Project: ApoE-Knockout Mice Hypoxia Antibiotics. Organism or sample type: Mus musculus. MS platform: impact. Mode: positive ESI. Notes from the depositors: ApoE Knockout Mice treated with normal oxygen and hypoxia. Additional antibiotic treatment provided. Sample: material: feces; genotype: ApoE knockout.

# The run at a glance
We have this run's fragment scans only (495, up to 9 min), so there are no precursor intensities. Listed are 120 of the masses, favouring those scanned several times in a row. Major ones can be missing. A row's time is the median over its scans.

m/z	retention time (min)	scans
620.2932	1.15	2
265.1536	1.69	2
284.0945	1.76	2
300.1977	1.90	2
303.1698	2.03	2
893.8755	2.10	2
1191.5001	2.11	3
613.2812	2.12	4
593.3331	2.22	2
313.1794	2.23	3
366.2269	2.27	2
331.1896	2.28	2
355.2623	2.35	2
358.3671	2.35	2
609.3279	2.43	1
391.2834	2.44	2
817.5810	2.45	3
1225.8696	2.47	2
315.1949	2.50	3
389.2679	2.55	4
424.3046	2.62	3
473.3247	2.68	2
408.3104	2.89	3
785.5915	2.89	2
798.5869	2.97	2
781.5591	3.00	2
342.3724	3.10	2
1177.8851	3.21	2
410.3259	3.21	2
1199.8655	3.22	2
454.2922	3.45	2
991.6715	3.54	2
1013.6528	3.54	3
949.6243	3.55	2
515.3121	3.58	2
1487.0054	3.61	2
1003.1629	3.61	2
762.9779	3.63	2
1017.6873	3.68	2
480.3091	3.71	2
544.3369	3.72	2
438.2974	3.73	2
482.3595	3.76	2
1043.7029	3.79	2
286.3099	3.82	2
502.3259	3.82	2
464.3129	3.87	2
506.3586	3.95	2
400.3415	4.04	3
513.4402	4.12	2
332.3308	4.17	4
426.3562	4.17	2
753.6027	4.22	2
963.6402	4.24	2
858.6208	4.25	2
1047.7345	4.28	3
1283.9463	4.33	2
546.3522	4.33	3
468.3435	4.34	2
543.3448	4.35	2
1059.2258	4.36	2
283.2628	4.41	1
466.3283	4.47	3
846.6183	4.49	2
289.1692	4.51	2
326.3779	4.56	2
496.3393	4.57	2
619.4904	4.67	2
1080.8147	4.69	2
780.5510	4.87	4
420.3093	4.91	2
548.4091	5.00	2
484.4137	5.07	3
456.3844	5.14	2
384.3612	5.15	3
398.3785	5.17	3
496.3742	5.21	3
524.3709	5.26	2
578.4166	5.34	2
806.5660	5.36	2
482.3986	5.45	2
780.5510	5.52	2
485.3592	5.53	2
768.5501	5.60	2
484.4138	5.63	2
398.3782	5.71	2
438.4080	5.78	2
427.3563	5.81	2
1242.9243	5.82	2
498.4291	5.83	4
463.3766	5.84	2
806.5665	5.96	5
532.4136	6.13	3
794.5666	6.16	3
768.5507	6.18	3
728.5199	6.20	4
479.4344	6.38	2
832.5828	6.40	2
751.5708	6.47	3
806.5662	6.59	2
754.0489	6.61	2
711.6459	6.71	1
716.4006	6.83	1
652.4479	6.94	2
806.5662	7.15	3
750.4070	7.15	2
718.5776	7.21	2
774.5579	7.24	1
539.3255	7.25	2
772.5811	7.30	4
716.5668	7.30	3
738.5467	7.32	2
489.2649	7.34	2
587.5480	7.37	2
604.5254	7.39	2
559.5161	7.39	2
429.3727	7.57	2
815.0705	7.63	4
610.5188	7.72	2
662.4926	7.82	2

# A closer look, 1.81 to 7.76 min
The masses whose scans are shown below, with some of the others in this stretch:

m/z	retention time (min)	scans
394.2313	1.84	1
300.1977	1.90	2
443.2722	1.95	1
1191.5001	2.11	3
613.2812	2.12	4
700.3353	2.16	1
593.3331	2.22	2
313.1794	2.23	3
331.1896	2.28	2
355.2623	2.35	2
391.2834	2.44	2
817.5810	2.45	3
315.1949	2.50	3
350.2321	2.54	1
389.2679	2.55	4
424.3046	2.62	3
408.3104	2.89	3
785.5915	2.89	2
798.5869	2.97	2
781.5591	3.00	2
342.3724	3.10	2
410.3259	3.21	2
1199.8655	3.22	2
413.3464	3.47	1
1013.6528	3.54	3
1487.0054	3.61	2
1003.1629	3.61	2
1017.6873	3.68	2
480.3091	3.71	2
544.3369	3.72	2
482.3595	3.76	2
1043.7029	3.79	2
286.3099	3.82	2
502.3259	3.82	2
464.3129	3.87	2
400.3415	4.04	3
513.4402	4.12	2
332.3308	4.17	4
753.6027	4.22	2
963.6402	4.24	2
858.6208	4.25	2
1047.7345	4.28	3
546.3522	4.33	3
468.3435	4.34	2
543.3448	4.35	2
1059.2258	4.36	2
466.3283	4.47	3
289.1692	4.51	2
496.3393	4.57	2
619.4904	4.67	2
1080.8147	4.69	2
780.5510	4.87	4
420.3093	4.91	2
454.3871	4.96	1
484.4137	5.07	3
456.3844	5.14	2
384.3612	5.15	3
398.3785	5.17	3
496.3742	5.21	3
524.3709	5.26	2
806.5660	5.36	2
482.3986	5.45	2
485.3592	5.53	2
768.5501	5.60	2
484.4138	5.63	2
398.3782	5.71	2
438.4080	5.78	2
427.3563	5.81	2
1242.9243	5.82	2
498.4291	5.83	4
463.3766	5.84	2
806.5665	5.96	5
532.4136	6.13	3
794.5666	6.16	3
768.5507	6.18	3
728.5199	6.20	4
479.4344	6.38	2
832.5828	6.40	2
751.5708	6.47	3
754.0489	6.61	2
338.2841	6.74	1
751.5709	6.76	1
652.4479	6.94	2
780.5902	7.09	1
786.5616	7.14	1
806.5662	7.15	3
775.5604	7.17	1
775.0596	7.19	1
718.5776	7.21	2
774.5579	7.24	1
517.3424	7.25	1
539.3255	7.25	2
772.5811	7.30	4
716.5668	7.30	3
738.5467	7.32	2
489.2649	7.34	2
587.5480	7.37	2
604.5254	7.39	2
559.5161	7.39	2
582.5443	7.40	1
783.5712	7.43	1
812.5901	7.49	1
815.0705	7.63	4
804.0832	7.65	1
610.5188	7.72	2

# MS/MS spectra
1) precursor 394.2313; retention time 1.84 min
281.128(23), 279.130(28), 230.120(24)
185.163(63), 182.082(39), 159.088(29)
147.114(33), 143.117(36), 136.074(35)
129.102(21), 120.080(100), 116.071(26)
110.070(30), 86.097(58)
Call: Ion formula probably C20H32N3O5+. This scan alone may not settle the call.
Annotated peaks:
  m/z 86.097 C5H12N+
  m/z 110.070 C5H8N3+
  m/z 116.071 C5H10NO2+
  m/z 120.080 C8H10N+
  m/z 129.102 C6H13N2O+
  m/z 143.117 C7H15N2O+
  m/z 185.163 C10H21N2O+
  m/z 281.128 C17H17N2O2+
Structure candidates for C20H31N3O5 [M+H]+, most likely first:
  Ile-Val-Tyr, CCC(C)C(N)C(=O)NC(C(=O)NC(Cc1ccc(O)cc1)C(=O)O)C(C)C (0.10)
  Val-Ile-Tyr, CCC(C)C(NC(=O)C(N)C(C)C)C(=O)NC(Cc1ccc(O)cc1)C(=O)O (0.07)
  Leu-Val-Tyr, CC(C)CC(N)C(=O)NC(C(=O)NC(Cc1ccc(O)cc1)C(=O)O)C(C)C (0.05)
  Val-Leu-Tyr, CC(C)CC(NC(=O)C(N)C(C)C)C(=O)NC(Cc1ccc(O)cc1)C(=O)O (0.03)
  none of these (0.75)

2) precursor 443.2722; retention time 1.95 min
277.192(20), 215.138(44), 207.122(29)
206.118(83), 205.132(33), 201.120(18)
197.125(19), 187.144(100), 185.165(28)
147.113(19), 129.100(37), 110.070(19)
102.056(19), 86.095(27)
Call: Fragments with one fitting formula: 147.113 C6H15N2O2+, 110.070 C5H8N3+. Commonly read as 110.070 (histidine immonium), though other structures fit.

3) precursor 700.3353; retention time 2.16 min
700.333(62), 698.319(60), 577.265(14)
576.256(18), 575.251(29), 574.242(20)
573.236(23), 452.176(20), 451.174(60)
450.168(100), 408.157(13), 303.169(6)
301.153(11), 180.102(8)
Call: Likely formula C35H49N5O8S ([M+H]+, ion C35H50N5O8S+). This scan alone may not settle the call.
Annotated peaks:
  m/z 180.102 C10H14NO2+
  m/z 303.169 C17H23N2O3+
  m/z 408.157 C19H26N3O5S+
  m/z 450.168 C21H28N3O6S+
  m/z 451.174 C26H27O7+
  m/z 573.236 C28H37N4O7S+ (loss of C7H13NO)
  m/z 574.242 C28H38N4O7S+•
  m/z 575.251 C28H39N4O7S+ (loss of C7H11NO)
  m/z 576.256 C33H38NO8+
  m/z 700.333 C35H50N5O8S+ (precursor)

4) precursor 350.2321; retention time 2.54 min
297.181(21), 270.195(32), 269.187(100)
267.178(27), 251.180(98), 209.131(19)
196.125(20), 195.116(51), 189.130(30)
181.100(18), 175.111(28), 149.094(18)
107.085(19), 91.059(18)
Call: Likely formula C20H28O4 ([M+NH4]+, ion C20H32NO4+). Some main peaks are unassigned, so the spectrum may be mixed.

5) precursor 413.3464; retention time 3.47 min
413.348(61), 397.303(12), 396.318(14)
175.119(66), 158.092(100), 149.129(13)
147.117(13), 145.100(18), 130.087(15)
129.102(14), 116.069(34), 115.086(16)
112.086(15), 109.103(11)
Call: Tentatively C16:0 N-Acyl Arginine, CCCCCCCCCCCCCCCC(=O)NC(CCCN=C(N)N)C(=O)O or a related isomer (C22H44N4O3, [M+H]+). Likely class: Carboxylic acids and derivatives.
Annotated peaks:
  m/z 112.086 C5H10N3+
  m/z 115.086 C5H11N2O+
  m/z 116.069 C5H10NO2+
  m/z 129.102 C6H13N2O+
  m/z 130.087 C6H12NO2+
  m/z 145.100 C11H13+
  m/z 147.117 C11H15+
  m/z 158.092 C6H12N3O2+
  m/z 175.119 C6H15N4O2+
  m/z 413.348 C22H45N4O3+ (precursor)
Structure candidates for C22H44N4O3 [M+H]+, most likely first:
  C16:0 N-Acyl Arginine, CCCCCCCCCCCCCCCC(=O)NC(CCCN=C(N)N)C(=O)O (0.24)
  none of these (0.76)

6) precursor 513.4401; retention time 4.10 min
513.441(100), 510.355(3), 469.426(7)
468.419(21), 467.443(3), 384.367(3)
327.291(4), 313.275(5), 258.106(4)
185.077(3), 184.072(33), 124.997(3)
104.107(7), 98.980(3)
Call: Neutral losses: CH3NO to 468.419. Fragments with one fitting formula: 104.107 C5H14NO+. Commonly read as 104.107 (choline), though other structures fit.

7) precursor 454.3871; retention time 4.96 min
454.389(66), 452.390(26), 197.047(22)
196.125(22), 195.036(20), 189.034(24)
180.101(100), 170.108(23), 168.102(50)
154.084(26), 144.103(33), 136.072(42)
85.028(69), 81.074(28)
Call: Fragments with one fitting formula: 168.102 C9H14NO2+, 85.028 C4H5O2+.

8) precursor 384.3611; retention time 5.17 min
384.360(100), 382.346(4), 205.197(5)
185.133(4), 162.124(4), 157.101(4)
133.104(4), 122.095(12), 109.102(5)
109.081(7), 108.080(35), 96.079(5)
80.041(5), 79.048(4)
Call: Ion formula probably C27H46N+. This scan alone may not settle the call.

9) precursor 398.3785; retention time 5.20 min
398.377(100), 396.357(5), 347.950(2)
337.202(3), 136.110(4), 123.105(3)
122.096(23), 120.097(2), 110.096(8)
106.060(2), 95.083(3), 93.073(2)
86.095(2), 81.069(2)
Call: Ion formula probably C28H48N+. This scan alone may not settle the call.
Annotated peaks:
  m/z 81.069 C6H9+
  m/z 110.096 C7H12N+
  m/z 122.096 C8H12N+
  m/z 398.377 C28H48N+ (precursor)
Structure candidates for C28H47N [M+H]+, most likely first:
  CN=C1C=C2CCC3C(CCC4(C)C(C(C)CCCC(C)C)CCC34)C2(C)CC1 (0.15)
  none of these (0.85)

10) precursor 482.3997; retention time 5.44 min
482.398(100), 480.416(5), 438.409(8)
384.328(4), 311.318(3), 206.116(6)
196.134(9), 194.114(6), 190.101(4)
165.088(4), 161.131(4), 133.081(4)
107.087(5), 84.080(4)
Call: Neutral losses: CO2 to 438.409. Fragments with one fitting formula: 161.131 C12H17+.

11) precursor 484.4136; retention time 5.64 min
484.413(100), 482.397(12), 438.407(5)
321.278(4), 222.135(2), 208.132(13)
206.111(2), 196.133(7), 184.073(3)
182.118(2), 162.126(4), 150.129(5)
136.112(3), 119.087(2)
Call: Ion formula probably C32H54NO2+.

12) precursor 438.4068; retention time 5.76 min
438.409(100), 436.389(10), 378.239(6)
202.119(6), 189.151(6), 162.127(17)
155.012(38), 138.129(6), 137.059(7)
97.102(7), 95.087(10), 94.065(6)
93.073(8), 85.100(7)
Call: Fragments with one fitting formula: 162.127 C11H16N+, 94.065 C6H8N+.

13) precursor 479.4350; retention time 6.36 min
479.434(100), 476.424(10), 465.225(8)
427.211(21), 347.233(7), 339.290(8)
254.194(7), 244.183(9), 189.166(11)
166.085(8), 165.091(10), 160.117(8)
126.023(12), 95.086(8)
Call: Fragments with one fitting formula: 165.091 C10H13O2+, 95.086 C7H11+.

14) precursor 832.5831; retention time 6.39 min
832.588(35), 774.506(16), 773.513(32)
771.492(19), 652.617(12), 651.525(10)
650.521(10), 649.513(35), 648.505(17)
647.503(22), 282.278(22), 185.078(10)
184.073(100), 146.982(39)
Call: Likely formula C48H82NO8P ([M+H]+, ion C48H83NO8P+).
Annotated peaks:
  m/z 282.278 C18H36NO+
  m/z 647.503 C43H67O4+
  m/z 649.513 C36H74O7P+ (loss of C12H9NO)
  m/z 774.506 C44H73NO8P+ (loss of C4H10)
  m/z 832.588 C48H83NO8P+ (precursor)

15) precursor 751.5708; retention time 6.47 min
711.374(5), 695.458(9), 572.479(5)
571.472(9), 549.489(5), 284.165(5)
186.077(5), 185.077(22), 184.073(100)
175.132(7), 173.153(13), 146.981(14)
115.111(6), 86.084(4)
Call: Likely formula C43H79N2O6P ([M+H]+, ion C43H80N2O6P+). This scan alone may not settle the call.
Annotated peaks:
  m/z 115.111 C7H15O+
  m/z 173.153 C10H21O2+
  m/z 175.132 C9H19O3+
  m/z 284.165 C18H22NO2+

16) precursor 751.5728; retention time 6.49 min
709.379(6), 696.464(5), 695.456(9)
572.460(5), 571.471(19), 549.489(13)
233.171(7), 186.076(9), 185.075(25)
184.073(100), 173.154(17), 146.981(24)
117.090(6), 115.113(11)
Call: Likely formula C43H79N2O6P ([M+H]+, ion C43H80N2O6P+). Likely class: Sphingolipids.
Annotated peaks:
  m/z 117.090 C6H13O2+

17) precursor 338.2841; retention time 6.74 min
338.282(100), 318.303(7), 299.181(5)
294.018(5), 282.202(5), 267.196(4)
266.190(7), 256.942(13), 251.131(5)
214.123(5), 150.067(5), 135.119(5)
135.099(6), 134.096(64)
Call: [M+H]+ of C24H35N; best candidate, uncertain: CC(C)(C)CC(C)(C)c1ccc(Nc2ccc(C(C)(C)C)cc2)cc1. Likely class: Benzene and substituted derivatives. This scan alone may not settle the call.
Annotated peaks:
  m/z 134.096 C9H12N+
  m/z 266.190 C19H24N+ (loss of C5H12)
  m/z 338.282 C24H36N+ (precursor)
Structure candidates for C24H35N [M+H]+, most likely first:
  CC(C)(C)CC(C)(C)c1ccc(Nc2ccc(C(C)(C)C)cc2)cc1 (0.66)
  none of these (0.34)

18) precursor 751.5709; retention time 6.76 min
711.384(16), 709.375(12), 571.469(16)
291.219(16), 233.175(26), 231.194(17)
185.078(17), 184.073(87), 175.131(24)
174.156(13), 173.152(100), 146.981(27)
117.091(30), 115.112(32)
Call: Tentatively the lipid SM 36:2;O2 (C41H81N2O6P, [M+Na]+). The call may need more than this one scan.
Annotated peaks:
  m/z 115.112 C7H15O+
  m/z 117.091 C6H13O2+
  m/z 146.981 C2H5NaO4P+
  m/z 173.152 C10H21O2+
  m/z 231.194 C13H27O3+

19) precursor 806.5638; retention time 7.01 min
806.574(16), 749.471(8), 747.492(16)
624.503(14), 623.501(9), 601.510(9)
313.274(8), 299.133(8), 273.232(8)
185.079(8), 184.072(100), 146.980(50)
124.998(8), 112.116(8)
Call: Tentatively the lipid PC 38:6 (C46H80NO8P, [M+H]+). This scan alone may not settle the call.
Annotated peaks:
  m/z 747.492 C43H72O8P+ (loss of C3H9N)
  m/z 806.574 C46H81NO8P+ (precursor)

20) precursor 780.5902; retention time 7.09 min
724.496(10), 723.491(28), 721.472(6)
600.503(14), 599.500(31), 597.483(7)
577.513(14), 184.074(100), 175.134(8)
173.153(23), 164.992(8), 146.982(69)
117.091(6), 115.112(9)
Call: Ion formula probably C45H83NO7P+.
Annotated peaks:
  m/z 115.112 C7H15O+
  m/z 117.091 C6H13O2+
  m/z 173.153 C10H21O2+
  m/z 597.483 C32H70O7P+ (loss of C13H13N)
  m/z 599.500 C39H67O4+ (loss of C6H16NO3P)

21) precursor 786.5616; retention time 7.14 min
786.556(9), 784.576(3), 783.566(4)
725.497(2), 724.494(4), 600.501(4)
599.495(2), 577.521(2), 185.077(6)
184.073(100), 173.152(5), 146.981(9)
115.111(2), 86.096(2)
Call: Ion formula probably C43H81NO9P+.
Annotated peaks:
  m/z 173.152 C10H21O2+
  m/z 786.556 C43H81NO9P+ (precursor)

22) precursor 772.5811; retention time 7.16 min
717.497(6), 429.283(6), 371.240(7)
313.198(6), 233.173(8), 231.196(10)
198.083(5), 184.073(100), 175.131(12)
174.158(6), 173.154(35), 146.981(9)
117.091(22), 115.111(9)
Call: Ion formula probably C43H83NO8P+.
Annotated peaks:
  m/z 115.111 C7H15O+
  m/z 117.091 C6H13O2+
  m/z 173.154 C10H21O2+
  m/z 175.131 C9H19O3+

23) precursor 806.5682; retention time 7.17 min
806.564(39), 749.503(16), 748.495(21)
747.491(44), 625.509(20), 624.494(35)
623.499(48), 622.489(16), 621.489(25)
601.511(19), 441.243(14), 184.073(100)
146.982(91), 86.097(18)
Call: Likely formula C46H80NO8P ([M+H]+, ion C46H81NO8P+). Likely class: Glycerophospholipids.
Annotated peaks:
  m/z 86.097 C5H12N+
  m/z 441.243 C30H33O3+
  m/z 621.489 C44H63NO+•
  m/z 624.494 C33H71NO7P+ (loss of C13H10O)
  m/z 747.491 C43H72O8P+ (loss of C3H9N)
  m/z 806.564 C46H81NO8P+ (precursor)

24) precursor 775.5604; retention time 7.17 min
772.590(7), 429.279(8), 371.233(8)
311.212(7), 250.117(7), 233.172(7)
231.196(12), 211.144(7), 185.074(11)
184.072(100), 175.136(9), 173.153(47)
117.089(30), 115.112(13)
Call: Fragments with one fitting formula: 173.153 C10H21O2+, 115.112 C7H15O+.

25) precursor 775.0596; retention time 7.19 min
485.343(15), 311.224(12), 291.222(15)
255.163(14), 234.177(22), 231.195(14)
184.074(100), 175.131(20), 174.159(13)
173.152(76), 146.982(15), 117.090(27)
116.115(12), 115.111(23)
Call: Fragments with one fitting formula: 174.159 C8H20N3O+.

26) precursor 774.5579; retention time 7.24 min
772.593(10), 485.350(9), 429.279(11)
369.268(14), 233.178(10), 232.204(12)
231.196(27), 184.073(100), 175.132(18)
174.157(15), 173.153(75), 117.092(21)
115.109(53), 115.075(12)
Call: Fragments with one fitting formula: 173.153 C10H21O2+, 115.075 C6H11O2+.

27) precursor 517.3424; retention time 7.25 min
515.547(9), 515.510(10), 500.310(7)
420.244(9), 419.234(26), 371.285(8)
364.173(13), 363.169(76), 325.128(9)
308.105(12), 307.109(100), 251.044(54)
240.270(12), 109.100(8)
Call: Ion formula probably C31H50O4P+. This ion alone may not settle the call.

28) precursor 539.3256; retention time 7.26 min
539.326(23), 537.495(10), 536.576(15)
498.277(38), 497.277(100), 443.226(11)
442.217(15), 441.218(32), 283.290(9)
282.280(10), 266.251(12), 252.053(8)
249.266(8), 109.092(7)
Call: Ion formula probably C31H49NaO4P+. This ion alone may not settle the call.

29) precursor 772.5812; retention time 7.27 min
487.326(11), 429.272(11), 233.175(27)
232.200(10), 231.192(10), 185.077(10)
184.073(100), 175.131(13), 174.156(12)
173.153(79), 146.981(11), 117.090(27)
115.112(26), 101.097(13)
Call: Ion formula probably C43H83NO8P+.
Annotated peaks:
  m/z 115.112 C7H15O+
  m/z 173.153 C10H21O2+
  m/z 233.175 C12H25O4+

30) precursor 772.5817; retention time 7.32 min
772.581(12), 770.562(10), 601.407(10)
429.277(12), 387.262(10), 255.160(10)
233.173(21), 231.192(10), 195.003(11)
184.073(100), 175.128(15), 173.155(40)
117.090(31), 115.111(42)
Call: Ion formula probably C43H83NO8P+.
Annotated peaks:
  m/z 115.111 C7H15O+
  m/z 117.090 C6H13O2+
  m/z 233.173 C12H25O4+
  m/z 601.407 C32H60NO7P+•
  m/z 772.581 C43H83NO8P+ (precursor)

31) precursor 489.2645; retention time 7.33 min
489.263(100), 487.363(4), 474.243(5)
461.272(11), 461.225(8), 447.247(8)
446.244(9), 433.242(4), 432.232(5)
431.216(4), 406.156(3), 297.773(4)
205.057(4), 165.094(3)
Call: Ion formula probably C32H33N4O+. This scan alone may not settle the call.

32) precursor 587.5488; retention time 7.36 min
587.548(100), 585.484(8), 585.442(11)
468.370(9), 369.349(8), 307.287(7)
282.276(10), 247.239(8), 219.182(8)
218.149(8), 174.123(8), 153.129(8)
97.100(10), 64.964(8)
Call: Ion formula probably C36H72N2NaO2+. This ion alone may not settle the call.

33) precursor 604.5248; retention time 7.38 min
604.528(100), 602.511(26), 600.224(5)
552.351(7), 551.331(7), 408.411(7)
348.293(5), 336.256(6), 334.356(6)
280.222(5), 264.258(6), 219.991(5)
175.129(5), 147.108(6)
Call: Ion formula probably C36H71NNaO4+. This ion alone may not settle the call.

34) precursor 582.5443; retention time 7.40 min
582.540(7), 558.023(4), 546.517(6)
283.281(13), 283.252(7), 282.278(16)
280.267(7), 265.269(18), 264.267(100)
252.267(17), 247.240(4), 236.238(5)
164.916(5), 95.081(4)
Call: Probably Cer 36:1;O3, C36H71NO4, as [M+H]+.
Annotated peaks:
  m/z 252.267 C17H34N+
  m/z 264.267 C18H34N+
  m/z 282.278 C18H36NO+
  m/z 582.540 C36H72NO4+ (precursor)

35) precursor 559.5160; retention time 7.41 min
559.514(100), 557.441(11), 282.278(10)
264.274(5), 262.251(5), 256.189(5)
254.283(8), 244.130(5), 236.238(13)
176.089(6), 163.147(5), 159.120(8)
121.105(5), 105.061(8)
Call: Ion formula probably C34H68N2NaO2+. This ion alone may not settle the call.

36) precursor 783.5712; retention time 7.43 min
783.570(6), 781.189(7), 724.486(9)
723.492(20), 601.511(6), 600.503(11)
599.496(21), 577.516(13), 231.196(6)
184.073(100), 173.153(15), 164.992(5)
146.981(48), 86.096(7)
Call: Composition C42H82NNaO8P+; not identified further. Likely class: Glycerophospholipids. What was isolated is the M+1 isotope of that ion.

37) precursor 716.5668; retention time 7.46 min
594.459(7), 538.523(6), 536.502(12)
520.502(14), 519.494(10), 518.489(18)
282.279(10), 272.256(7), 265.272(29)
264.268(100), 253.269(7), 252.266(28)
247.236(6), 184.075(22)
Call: Likely formula C40H77NO9 ([M+H]+, ion C40H78NO9+). Likely class: Sphingolipids. This scan alone may not settle the call.
Annotated peaks:
  m/z 264.268 C18H34N+
  m/z 282.279 C18H36NO+
  m/z 518.489 C34H64NO2+ (loss of C6H14O7)
  m/z 536.502 C34H66NO3+ (loss of C6H12O6)

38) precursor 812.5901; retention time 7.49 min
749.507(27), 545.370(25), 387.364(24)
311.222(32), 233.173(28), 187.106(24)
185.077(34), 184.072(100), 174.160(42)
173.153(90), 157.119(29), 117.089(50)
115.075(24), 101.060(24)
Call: Fragments with one fitting formula: 174.160 C8H20N3O+, 173.153 C10H21O2+, 115.075 C6H11O2+.

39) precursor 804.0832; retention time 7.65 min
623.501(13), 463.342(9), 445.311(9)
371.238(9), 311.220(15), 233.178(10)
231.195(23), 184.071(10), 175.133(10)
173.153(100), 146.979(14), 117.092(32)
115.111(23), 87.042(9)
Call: Fragments with one fitting formula: 173.153 C10H21O2+, 115.111 C7H15O+.

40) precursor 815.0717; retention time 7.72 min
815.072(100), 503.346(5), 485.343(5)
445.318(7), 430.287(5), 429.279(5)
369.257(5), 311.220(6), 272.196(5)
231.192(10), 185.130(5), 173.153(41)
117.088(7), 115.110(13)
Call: Fragments with one fitting formula: 173.153 C10H21O2+.

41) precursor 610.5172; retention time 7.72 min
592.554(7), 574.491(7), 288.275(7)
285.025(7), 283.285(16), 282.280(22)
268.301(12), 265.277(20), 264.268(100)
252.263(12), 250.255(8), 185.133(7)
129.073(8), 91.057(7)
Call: Likely formula C40H67NO3 ([M+H]+, ion C40H68NO3+).
Annotated peaks:
  m/z 264.268 C18H34N+

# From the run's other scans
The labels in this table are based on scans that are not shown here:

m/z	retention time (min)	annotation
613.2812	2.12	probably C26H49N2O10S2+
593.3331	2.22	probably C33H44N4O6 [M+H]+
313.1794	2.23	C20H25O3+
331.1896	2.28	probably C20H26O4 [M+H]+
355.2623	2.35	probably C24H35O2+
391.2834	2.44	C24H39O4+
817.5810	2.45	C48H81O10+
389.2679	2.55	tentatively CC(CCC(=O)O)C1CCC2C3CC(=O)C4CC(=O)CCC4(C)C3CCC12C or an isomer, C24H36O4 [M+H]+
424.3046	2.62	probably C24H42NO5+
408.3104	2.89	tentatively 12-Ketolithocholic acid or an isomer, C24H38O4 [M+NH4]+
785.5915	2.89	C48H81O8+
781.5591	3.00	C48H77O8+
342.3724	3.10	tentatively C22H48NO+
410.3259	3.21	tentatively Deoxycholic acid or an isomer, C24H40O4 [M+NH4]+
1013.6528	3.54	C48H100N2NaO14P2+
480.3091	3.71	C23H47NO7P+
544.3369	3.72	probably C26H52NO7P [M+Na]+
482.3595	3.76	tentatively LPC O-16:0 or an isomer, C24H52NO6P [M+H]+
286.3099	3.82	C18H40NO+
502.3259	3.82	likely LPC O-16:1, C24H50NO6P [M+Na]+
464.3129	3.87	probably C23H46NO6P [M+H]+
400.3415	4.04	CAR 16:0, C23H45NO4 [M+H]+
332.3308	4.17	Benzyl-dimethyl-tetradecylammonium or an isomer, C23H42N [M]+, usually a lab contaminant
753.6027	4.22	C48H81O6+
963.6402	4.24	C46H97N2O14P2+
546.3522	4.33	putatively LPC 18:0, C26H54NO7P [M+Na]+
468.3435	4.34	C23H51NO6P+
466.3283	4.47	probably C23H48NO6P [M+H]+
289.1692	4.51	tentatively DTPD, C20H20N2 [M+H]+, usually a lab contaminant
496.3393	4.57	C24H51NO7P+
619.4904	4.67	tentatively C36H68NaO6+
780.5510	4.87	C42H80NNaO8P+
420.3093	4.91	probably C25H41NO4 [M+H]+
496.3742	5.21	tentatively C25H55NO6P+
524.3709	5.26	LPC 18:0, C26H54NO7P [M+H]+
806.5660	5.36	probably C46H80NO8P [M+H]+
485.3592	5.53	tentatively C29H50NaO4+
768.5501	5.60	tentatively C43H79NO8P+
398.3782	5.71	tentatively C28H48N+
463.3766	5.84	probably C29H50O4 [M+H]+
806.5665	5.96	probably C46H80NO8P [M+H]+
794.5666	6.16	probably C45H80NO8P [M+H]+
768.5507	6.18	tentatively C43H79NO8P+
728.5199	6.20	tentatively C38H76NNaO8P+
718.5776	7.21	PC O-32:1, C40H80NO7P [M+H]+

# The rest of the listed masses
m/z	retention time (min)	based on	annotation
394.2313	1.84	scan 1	tentatively C20H32N3O5+
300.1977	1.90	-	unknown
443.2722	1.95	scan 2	unknown
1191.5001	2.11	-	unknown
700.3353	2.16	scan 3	probably C35H49N5O8S [M+H]+
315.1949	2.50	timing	probably [M+H-H2O]+ of the molecule that gives 350.2321 (C20H28O4)
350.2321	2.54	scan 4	probably C20H28O4 [M+NH4]+ (the spectrum may be mixed)
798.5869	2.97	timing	probably [2M+NH4]+ of the molecule that gives 408.3104 (tentatively 12-Ketolithocholic acid or an isomer)
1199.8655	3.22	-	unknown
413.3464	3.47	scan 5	tentatively C16:0 N-Acyl Arginine or an isomer, C22H44N4O3 [M+H]+
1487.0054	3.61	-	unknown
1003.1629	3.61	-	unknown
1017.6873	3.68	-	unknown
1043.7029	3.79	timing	probably [2M+H]+ of the molecule that gives 544.3369 (C26H52NO7P)
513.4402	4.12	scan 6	unknown
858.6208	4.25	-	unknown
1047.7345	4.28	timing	probably [2M+H]+ of the molecule that gives 546.3522 (putatively LPC 18:0)
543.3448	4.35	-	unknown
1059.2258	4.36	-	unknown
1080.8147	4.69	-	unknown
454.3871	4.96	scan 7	unknown
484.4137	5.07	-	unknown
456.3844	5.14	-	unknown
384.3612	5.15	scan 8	tentatively C27H46N+
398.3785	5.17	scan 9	tentatively C28H48N+
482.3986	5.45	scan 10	unknown
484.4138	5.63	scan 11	tentatively C32H54NO2+
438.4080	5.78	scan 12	unknown
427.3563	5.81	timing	probably [M+H-2H2O]+ of the molecule that gives 463.3766 (C29H50O4)
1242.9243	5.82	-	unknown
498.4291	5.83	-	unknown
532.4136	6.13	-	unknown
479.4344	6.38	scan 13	unknown
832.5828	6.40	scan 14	probably C48H82NO8P [M+H]+
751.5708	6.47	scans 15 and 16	probably C43H79N2O6P [M+H]+
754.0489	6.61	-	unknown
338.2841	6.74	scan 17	tentatively CC(C)(C)CC(C)(C)c1ccc(Nc2ccc(C(C)(C)C)cc2)cc1, C24H35N [M+H]+, usually a lab contaminant
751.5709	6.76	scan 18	tentatively SM 36:2;O2, C41H81N2O6P [M+Na]+
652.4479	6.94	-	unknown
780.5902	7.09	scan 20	tentatively C45H83NO7P+
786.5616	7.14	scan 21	tentatively C43H81NO9P+
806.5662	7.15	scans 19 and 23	tentatively PC 38:6, C46H80NO8P [M+H]+
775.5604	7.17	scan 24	unknown
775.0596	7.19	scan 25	unknown
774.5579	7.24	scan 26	unknown
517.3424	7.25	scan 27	tentatively C31H50O4P+
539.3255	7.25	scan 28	tentatively C31H49NaO4P+
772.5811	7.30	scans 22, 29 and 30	tentatively C43H83NO8P+
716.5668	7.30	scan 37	probably C40H77NO9 [M+H]+
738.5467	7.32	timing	probably [M+Na]+ of the molecule that gives 716.5668 (C40H77NO9)
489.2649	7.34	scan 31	tentatively C32H33N4O+
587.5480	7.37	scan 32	tentatively C36H72N2NaO2+
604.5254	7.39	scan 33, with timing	probably [M+Na]+ of the molecule that gives 582.5443 (likely Cer 36:1;O3)
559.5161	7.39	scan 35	tentatively C34H68N2NaO2+
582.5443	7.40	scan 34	likely Cer 36:1;O3, C36H71NO4 [M+H]+
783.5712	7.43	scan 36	perhaps an isotope peak of C42H82NNaO8P+
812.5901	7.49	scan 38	unknown
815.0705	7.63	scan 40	unknown
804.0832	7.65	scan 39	unknown
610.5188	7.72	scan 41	probably C40H67NO3 [M+H]+

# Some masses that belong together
- At 2.54 min, 2 masses probably come from one molecule, C20H28O4: 350.2321 [M+NH4]+ and 315.1949 [M+H-H2O]+.
- At 2.89 min, 2 masses probably come from one molecule, tentatively 12-Ketolithocholic acid or an isomer (C24H38O4): 408.3104 [M+NH4]+ and 798.5869 [2M+NH4]+.
- At 3.72 min, 2 masses probably come from one molecule, C26H52NO7P: 544.3369 [M+Na]+ and 1043.7029 [2M+H]+.
- At 4.33 min, 2 masses probably come from one molecule, putatively LPC 18:0 (C26H54NO7P): 546.3522 [M+Na]+ and 1047.7345 [2M+H]+.
- At 5.84 min, 2 masses probably come from one molecule, C29H50O4: 463.3766 [M+H]+ and 427.3563 [M+H-2H2O]+.
- At 7.30 min, 2 masses probably come from one molecule, C40H77NO9: 716.5668 [M+H]+ and 738.5467 [M+Na]+.
- At 7.40 min, 2 masses probably come from one molecule, likely Cer 36:1;O3 (C36H71NO4): 582.5443 [M+H]+ and 604.5254 [M+Na]+.